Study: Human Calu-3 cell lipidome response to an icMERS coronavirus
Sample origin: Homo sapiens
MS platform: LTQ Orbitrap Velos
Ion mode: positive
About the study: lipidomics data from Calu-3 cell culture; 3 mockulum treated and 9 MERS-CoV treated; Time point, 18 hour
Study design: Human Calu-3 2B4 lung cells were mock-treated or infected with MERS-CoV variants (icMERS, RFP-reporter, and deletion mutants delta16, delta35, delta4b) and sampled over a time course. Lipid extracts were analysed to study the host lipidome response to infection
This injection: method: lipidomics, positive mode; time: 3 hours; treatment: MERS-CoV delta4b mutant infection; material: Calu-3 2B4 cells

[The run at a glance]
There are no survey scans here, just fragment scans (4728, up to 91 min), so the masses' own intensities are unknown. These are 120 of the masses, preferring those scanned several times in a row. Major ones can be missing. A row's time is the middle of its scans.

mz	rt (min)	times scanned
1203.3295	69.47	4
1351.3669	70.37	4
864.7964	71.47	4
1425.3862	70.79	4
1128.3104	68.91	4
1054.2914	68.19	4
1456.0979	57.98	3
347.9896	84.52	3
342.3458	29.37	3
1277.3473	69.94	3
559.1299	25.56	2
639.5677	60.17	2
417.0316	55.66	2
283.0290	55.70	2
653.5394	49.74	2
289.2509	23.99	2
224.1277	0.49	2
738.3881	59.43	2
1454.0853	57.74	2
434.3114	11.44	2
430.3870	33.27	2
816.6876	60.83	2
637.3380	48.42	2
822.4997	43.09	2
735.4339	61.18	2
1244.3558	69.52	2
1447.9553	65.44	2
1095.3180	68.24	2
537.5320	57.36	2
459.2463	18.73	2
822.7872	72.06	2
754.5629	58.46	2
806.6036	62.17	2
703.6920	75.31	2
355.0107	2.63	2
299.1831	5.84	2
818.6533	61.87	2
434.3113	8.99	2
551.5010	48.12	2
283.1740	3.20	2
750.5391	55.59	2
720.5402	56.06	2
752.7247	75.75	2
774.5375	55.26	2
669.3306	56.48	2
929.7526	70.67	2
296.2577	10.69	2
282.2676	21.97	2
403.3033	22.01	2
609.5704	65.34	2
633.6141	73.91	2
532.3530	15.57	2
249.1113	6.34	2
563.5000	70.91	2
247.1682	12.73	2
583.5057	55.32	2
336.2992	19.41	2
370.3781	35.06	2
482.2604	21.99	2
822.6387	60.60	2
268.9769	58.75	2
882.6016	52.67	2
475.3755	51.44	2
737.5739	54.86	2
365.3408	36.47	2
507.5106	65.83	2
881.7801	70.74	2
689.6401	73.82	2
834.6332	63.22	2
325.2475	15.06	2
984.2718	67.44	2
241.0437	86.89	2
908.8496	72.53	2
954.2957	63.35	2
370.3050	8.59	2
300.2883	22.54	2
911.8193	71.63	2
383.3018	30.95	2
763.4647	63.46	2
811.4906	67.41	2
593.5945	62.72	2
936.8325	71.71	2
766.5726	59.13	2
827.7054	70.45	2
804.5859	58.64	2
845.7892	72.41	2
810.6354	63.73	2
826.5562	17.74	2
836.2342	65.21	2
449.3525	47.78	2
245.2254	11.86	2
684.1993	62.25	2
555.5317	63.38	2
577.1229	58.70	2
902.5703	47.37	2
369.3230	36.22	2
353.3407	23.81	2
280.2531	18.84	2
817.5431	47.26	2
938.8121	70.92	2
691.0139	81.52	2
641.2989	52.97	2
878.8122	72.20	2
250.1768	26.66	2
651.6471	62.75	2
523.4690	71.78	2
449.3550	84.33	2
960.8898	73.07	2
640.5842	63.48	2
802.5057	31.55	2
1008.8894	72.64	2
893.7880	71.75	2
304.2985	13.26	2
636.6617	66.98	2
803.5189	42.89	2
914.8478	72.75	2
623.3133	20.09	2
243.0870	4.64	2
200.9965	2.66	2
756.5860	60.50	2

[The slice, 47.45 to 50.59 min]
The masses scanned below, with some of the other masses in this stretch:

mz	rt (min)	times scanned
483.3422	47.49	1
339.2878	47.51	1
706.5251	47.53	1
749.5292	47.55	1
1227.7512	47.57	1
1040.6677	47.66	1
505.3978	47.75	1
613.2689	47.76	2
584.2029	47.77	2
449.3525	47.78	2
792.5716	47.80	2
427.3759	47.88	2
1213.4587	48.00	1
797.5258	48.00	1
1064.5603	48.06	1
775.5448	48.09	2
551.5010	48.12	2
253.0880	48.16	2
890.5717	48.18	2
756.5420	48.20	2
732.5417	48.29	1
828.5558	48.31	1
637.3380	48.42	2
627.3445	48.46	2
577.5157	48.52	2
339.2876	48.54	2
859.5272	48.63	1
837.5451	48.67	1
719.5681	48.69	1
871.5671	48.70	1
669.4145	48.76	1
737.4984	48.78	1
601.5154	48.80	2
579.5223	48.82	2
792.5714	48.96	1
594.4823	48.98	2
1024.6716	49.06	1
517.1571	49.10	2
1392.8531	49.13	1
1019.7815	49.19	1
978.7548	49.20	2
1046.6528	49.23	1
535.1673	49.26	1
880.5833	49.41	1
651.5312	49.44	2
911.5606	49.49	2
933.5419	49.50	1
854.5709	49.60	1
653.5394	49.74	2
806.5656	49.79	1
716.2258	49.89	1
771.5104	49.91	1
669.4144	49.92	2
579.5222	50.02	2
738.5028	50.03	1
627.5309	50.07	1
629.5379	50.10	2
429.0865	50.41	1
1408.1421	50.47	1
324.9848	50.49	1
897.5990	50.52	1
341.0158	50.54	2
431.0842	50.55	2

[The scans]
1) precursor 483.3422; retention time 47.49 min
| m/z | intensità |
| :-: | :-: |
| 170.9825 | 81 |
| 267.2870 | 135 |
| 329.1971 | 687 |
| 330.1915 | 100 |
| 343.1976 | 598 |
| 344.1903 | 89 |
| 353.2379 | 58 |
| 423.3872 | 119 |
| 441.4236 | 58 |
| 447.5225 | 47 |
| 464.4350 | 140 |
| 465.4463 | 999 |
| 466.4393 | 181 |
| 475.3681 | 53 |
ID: Composition C29H48NaO4+; not identified further. This scan alone may not settle the call.

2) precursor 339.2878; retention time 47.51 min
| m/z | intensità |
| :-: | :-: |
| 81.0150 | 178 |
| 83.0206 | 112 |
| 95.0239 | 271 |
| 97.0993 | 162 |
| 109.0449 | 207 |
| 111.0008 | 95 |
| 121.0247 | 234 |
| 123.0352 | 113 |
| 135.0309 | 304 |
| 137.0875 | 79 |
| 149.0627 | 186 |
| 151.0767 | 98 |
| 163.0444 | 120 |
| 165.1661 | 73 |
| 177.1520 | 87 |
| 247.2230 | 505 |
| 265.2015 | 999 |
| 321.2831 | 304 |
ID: Composition C21H39O3+; not identified further. This scan alone may not settle the call. Some main peaks are unassigned, so the spectrum may be mixed.

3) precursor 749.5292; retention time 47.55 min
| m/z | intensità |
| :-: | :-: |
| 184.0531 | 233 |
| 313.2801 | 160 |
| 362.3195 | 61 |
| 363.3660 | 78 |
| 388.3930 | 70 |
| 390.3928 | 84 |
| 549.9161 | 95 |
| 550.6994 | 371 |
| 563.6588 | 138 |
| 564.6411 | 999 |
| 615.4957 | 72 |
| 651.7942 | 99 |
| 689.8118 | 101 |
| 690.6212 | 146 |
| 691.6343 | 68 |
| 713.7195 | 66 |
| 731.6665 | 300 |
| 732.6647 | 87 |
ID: Best ion formula, uncertain: C40H78O10P+. Some main peaks are unassigned, so the spectrum may be mixed.

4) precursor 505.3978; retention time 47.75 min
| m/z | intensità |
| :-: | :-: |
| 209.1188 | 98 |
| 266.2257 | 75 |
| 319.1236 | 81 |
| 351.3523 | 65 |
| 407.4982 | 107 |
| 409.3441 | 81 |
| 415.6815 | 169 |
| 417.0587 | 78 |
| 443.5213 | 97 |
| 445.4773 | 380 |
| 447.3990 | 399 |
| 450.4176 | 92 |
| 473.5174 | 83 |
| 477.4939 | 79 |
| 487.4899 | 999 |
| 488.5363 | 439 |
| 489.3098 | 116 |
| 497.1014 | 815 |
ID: Best ion formula, uncertain: C30H53N2O4+. This scan alone may not settle the call.

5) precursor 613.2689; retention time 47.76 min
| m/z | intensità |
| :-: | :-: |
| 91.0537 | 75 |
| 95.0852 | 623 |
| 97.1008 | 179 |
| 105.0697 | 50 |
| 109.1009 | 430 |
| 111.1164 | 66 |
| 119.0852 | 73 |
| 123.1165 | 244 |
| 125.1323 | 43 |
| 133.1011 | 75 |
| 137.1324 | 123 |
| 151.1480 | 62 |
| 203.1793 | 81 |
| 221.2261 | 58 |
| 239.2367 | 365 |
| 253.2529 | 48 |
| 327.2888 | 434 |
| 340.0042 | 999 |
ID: Fragments with one fitting formula: 151.1480 C11H19+, 137.1324 C10H17+, 133.1011 C10H13+, 123.1165 C9H15+, 119.0852 C9H11+, 111.1164 C8H15+, 109.1009 C8H13+, 97.1008 C7H13+, 95.0852 C7H11+, 91.0537 C7H7+. Candidate ion formulas, none certain: C27H41N4O12+ 0.08. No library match.

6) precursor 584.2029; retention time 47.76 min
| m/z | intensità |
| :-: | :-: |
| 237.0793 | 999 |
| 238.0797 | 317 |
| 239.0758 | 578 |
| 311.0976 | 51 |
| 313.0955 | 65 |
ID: Candidate ion formulas, none certain: C29H34N3O8S+ 0.16. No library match.

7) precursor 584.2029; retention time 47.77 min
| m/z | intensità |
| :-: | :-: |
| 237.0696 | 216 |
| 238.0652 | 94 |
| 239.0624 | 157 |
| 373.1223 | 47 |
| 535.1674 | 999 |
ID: Candidate ion formulas, none certain: C29H34N3O8S+ 0.13. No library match.

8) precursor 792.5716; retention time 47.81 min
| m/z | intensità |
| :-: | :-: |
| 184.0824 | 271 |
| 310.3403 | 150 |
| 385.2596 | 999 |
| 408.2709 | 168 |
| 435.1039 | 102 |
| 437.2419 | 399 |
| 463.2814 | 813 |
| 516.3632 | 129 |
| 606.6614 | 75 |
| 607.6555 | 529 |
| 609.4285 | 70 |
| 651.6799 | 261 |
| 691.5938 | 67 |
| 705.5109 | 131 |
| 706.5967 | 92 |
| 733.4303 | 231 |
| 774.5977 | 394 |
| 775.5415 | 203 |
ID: Best ion formula, uncertain: C42H83NO10P+.

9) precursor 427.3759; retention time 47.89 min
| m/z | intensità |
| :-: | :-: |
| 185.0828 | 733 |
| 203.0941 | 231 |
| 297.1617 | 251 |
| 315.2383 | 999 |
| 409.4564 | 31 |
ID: Composition C26H51O4+; not identified further. This scan alone may not settle the call. Some main peaks are unassigned, so the spectrum may be mixed.

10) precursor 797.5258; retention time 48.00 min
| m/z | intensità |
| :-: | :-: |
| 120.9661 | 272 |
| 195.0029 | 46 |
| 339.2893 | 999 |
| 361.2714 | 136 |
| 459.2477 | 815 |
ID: Best ion formula, uncertain: C42H79NaO10P+.
Peaks: 195.0029 = C3H9NaO6P+ | 339.2893 = C21H39O3+ | 361.2714 = C21H38NaO3+ | 459.2477 = C21H41NaO7P+

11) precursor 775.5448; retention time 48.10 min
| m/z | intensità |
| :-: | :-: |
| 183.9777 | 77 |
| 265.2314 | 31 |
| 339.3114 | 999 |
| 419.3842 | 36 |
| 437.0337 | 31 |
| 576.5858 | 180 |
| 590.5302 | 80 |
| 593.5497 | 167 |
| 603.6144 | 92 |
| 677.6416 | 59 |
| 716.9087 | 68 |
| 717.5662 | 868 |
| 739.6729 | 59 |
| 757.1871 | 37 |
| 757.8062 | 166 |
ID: Best ion formula, uncertain: C42H80O10P+. This scan alone may not settle the call. Some main peaks are unassigned, so the spectrum may be mixed.

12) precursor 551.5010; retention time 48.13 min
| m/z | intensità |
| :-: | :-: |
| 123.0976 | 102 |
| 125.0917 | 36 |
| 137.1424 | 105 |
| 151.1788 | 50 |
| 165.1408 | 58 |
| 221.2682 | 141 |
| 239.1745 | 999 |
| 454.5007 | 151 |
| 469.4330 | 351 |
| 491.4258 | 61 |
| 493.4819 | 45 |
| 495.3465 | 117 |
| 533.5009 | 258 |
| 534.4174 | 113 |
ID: Composition C35H67O4+; not identified further. This scan alone may not settle the call. Some main peaks are unassigned, so the spectrum may be mixed.

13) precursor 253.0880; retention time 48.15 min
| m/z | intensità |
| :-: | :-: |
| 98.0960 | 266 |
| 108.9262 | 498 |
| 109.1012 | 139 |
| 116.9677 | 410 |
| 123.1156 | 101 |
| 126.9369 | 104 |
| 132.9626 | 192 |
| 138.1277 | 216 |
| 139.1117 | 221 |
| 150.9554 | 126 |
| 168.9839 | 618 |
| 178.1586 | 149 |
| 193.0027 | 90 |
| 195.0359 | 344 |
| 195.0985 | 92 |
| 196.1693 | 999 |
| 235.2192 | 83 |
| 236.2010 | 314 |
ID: Fragments with one fitting formula: 139.1117 C9H15O+, 109.1012 C8H13+. No confident formula. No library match.

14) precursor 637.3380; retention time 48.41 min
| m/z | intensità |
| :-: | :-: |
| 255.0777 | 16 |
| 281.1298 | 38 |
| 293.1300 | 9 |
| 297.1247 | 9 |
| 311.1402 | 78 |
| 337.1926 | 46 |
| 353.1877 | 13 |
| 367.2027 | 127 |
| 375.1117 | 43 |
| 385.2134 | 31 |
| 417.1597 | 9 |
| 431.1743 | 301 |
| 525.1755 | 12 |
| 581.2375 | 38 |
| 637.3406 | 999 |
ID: Candidate ion formulas, none certain: C34H55O7P2+ 0.35. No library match.

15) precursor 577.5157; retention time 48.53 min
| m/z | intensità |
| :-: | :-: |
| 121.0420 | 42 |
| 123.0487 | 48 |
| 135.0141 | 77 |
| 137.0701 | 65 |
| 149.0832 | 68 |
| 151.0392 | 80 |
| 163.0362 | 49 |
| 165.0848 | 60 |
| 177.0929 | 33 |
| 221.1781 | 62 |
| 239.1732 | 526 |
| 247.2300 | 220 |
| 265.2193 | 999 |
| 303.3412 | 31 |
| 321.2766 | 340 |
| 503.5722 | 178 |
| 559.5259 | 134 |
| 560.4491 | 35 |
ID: Best ion formula, uncertain: C37H69O4+. This scan alone may not settle the call.

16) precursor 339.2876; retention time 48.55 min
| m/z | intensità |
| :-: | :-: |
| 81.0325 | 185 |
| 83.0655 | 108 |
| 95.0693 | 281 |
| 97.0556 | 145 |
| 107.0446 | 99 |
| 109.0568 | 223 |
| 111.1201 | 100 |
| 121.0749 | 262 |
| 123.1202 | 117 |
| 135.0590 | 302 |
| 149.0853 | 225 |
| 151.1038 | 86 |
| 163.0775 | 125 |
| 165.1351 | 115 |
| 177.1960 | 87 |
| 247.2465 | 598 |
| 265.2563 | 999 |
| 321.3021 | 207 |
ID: Composition C21H39O3+; not identified further. This scan alone may not settle the call. Some main peaks are unassigned, so the spectrum may be mixed.

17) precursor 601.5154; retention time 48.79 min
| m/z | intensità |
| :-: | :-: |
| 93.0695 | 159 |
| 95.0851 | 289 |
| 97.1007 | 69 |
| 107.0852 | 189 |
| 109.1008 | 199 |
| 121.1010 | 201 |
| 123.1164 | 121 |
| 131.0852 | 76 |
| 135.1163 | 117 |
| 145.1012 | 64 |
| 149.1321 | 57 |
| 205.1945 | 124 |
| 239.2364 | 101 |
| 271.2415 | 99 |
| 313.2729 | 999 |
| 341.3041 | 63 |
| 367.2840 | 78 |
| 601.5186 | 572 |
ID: Best ion formula, uncertain: C39H69O4+.
Peaks: 93.0695 = C7H9+ | 95.0851 = C7H11+ | 97.1007 = C7H13+ | 107.0852 = C8H11+ | 109.1008 = C8H13+ | 121.1010 = C9H13+ | 123.1164 = C9H15+ | 131.0852 = C10H11+ | 135.1163 = C10H15+ | 145.1012 = C11H13+ | 149.1321 = C11H17+ | 205.1945 = C15H25+ | 239.2364 = C16H31O+ | 271.2415 = C20H31+ | 313.2729 = C19H37O3+ | 341.3041 = C21H41O3+ | 367.2840 = C22H39O4+ | 601.5186 = precursor

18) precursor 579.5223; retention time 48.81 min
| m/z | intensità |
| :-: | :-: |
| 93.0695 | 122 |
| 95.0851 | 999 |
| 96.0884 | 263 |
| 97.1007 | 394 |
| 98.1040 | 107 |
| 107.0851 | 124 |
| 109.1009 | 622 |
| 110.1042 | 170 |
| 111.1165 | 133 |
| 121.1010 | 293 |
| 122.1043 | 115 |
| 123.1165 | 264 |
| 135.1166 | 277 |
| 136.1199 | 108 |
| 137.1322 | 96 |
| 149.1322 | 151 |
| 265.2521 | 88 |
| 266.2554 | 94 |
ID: Fragments with one fitting formula: 149.1322 C11H17+, 137.1322 C10H17+, 135.1166 C10H15+, 123.1165 C9H15+, 121.1010 C9H13+, 111.1165 C8H15+, 109.1009 C8H13+, 107.0851 C8H11+, 97.1007 C7H13+, 95.0851 C7H11+, 93.0695 C7H9+. Candidate ion formulas, none certain: C39H67N2O+ 0.25. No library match.

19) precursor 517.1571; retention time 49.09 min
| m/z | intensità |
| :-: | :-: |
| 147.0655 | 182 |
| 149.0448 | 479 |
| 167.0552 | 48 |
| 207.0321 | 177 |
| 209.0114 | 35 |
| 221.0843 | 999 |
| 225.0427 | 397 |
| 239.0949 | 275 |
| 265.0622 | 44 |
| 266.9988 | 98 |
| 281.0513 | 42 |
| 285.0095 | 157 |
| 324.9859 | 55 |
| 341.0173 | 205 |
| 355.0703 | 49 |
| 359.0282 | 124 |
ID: Likely siloxane background ion. Estimated probability 0.95.

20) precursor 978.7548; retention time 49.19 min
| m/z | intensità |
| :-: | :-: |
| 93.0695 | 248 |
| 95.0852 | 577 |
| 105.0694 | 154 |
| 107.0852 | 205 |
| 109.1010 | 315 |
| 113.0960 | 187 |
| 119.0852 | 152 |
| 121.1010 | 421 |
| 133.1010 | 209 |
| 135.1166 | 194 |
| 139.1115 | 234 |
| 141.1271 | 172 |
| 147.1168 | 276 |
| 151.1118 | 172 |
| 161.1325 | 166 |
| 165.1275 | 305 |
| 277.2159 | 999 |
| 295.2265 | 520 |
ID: Ion C57H104NO11+, likely [M+NH4]+ of C57H100O11; structure open. Estimated probability 0.76. Class: Glycerolipids.
Peaks: 93.0695 = C7H9+ | 95.0852 = C7H11+ | 105.0694 = C8H9+ | 107.0852 = C8H11+ | 109.1010 = C8H13+ | 113.0960 = C7H13O+ | 119.0852 = C9H11+ | 121.1010 = C9H13+ | 133.1010 = C10H13+ | 135.1166 = C10H15+ | 139.1115 = C9H15O+ | 141.1271 = C9H17O+ | 147.1168 = C11H15+ | 151.1118 = C10H15O+ | 161.1325 = C12H17+ | 165.1275 = C11H17O+ | 277.2159 = C18H29O2+ | 295.2265 = C18H31O3+

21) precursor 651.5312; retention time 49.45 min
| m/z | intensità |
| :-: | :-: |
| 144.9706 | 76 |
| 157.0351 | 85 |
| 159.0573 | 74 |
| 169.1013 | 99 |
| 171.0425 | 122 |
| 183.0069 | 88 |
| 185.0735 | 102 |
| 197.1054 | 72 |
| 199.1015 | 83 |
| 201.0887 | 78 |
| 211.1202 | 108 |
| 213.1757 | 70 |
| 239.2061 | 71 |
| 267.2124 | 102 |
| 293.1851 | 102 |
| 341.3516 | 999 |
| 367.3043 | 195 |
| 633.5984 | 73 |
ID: Composition C43H71O4+; not identified further. This scan alone may not settle the call. Some main peaks are unassigned, so the spectrum may be mixed.

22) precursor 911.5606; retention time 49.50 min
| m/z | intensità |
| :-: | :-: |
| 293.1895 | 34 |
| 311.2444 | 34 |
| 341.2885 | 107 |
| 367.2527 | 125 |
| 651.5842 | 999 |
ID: Ion C49H84O13P+, likely [M+H]+ of C49H83O13P; structure open. Estimated probability 0.87. Class: Glycerophospholipids. This scan alone may not settle the call.

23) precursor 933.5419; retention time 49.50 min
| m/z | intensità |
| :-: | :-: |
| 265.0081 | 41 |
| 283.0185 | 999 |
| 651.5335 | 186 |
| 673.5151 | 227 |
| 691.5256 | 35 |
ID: Appears at about the same time as scan 22, and the two masses fit one molecule, C49H83O13P, as [M+H]+ there and [M+Na]+ here. [M+Na]+ of PI 40:6, C49H83O13P. Estimated probability 0.98.
Peaks: 265.0081 = C6H11NaO8P+ | 283.0185 = C6H13NaO9P+

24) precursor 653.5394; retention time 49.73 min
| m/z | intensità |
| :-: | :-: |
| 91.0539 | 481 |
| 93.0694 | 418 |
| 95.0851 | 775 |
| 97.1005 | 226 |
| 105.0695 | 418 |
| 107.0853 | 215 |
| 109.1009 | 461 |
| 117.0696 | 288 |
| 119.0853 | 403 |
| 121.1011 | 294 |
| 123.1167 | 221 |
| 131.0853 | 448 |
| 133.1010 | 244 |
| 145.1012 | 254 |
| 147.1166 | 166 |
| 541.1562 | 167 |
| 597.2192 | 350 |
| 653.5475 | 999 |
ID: Fragments with one fitting formula: 147.1166 C11H15+, 145.1012 C11H13+, 133.1010 C10H13+, 131.0853 C10H11+, 123.1167 C9H15+, 121.1011 C9H13+, 119.0853 C9H11+, 117.0696 C9H9+, 109.1009 C8H13+, 107.0853 C8H11+, 105.0695 C8H9+, 97.1005 C7H13+, 95.0851 C7H11+, 93.0694 C7H9+, 91.0539 C7H7+. Possible markers: 91.0539 (benzyl or tropylium). No confident formula. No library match.

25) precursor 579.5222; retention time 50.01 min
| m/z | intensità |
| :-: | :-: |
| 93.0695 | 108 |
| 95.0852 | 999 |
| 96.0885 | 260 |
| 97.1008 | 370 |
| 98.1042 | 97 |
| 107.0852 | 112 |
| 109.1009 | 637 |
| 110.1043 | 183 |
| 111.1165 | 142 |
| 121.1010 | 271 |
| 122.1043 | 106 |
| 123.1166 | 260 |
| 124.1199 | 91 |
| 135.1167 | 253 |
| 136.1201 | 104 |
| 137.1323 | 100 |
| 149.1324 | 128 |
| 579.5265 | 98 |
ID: Fragments with one fitting formula: 149.1324 C11H17+, 137.1323 C10H17+, 135.1167 C10H15+, 123.1166 C9H15+, 121.1010 C9H13+, 111.1165 C8H15+, 109.1009 C8H13+, 107.0852 C8H11+, 97.1008 C7H13+, 95.0852 C7H11+, 93.0695 C7H9+. Candidate ion formulas, none certain: C39H67N2O+ 0.18. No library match.

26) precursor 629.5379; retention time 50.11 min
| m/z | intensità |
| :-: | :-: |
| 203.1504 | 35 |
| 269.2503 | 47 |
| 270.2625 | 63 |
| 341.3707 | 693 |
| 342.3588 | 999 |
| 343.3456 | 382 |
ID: Best ion formula, uncertain: C41H71O4+. The selected precursor is its M+2 isotope peak.

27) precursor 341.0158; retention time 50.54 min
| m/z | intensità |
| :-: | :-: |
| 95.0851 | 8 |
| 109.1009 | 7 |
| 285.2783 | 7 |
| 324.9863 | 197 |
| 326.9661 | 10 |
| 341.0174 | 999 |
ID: Candidate ion formulas, none certain: C14H14ClN2O2S2+ 0.17; C18H14BrO2+ 0.13; C10H13O11S+ 0.12. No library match.

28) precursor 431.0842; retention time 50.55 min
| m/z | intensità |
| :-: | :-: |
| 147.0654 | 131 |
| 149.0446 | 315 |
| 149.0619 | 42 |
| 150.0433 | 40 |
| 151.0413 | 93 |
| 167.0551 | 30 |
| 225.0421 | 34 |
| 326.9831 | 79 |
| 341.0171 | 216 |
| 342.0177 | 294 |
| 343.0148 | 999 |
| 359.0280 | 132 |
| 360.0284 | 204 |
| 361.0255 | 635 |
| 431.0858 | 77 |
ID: Likely metal adduct ion. Estimated probability 0.54.

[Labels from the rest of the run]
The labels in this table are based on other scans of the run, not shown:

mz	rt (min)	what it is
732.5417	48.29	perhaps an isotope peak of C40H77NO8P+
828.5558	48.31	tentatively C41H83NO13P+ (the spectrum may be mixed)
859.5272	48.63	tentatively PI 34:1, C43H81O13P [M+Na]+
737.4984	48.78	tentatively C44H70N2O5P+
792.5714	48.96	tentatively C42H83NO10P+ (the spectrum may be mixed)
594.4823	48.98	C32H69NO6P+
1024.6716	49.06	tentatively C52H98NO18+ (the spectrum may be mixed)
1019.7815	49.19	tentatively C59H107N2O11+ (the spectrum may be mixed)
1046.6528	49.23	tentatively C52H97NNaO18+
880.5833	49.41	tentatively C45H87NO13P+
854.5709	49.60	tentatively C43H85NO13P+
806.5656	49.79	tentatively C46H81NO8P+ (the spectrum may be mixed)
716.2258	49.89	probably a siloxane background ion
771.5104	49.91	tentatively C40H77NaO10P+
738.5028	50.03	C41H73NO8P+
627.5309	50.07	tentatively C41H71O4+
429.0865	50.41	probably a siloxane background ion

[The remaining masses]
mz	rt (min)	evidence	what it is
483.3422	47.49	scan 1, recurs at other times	probably C29H48NaO4+ (perhaps background, or a peak's tail)
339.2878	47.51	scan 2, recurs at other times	probably C21H39O3+ (the spectrum may be mixed) (perhaps background, or a peak's tail)
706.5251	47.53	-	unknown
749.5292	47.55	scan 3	tentatively C40H78O10P+ (the spectrum may be mixed)
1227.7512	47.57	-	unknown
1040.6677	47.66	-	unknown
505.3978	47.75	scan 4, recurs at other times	tentatively C30H53N2O4+ (perhaps background, or a peak's tail)
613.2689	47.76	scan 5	unknown
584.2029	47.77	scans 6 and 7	unknown
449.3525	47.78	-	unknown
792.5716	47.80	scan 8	tentatively C42H83NO10P+
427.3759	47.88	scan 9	probably C26H51O4+ (the spectrum may be mixed)
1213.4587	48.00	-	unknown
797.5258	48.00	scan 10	tentatively C42H79NaO10P+
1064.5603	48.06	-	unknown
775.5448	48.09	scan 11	tentatively C42H80O10P+ (the spectrum may be mixed)
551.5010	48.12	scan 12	probably C35H67O4+ (the spectrum may be mixed)
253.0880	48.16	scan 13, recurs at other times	unknown (perhaps background, or a peak's tail)
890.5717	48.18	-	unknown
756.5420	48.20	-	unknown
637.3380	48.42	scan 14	unknown
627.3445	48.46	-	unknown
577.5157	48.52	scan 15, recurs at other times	tentatively C37H69O4+ (perhaps background, or a peak's tail)
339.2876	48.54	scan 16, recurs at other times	probably C21H39O3+ (the spectrum may be mixed) (perhaps background, or a peak's tail)
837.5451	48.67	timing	probably [M+H]+ of the molecule that gives 859.5272 (tentatively PI 34:1)
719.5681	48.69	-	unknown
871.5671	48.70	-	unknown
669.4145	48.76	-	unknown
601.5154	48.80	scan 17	tentatively C39H69O4+
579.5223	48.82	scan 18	unknown
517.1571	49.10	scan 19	probably a siloxane background ion
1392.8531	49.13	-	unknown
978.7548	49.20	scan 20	probably C57H100O11 [M+NH4]+
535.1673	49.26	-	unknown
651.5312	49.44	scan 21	probably C43H71O4+ (the spectrum may be mixed)
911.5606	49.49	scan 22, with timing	probably [M+H]+ of the molecule that gives 933.5419 (PI 40:6)
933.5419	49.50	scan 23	PI 40:6, C49H83O13P [M+Na]+
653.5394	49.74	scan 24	unknown
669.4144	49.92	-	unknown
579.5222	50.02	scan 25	unknown
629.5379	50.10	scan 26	perhaps an isotope peak of C41H71O4+
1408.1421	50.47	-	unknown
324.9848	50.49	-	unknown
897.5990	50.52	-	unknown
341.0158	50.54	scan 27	unknown
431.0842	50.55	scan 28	probably a metal adduct ion

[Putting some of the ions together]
- At 48.63 min, 2 masses probably come from one molecule, tentatively PI 34:1 (C43H81O13P): 859.5272 [M+Na]+ and 837.5451 [M+H]+.
- At 49.50 min, 2 masses probably come from one molecule, PI 40:6 (C49H83O13P): 933.5419 [M+Na]+ and 911.5606 [M+H]+.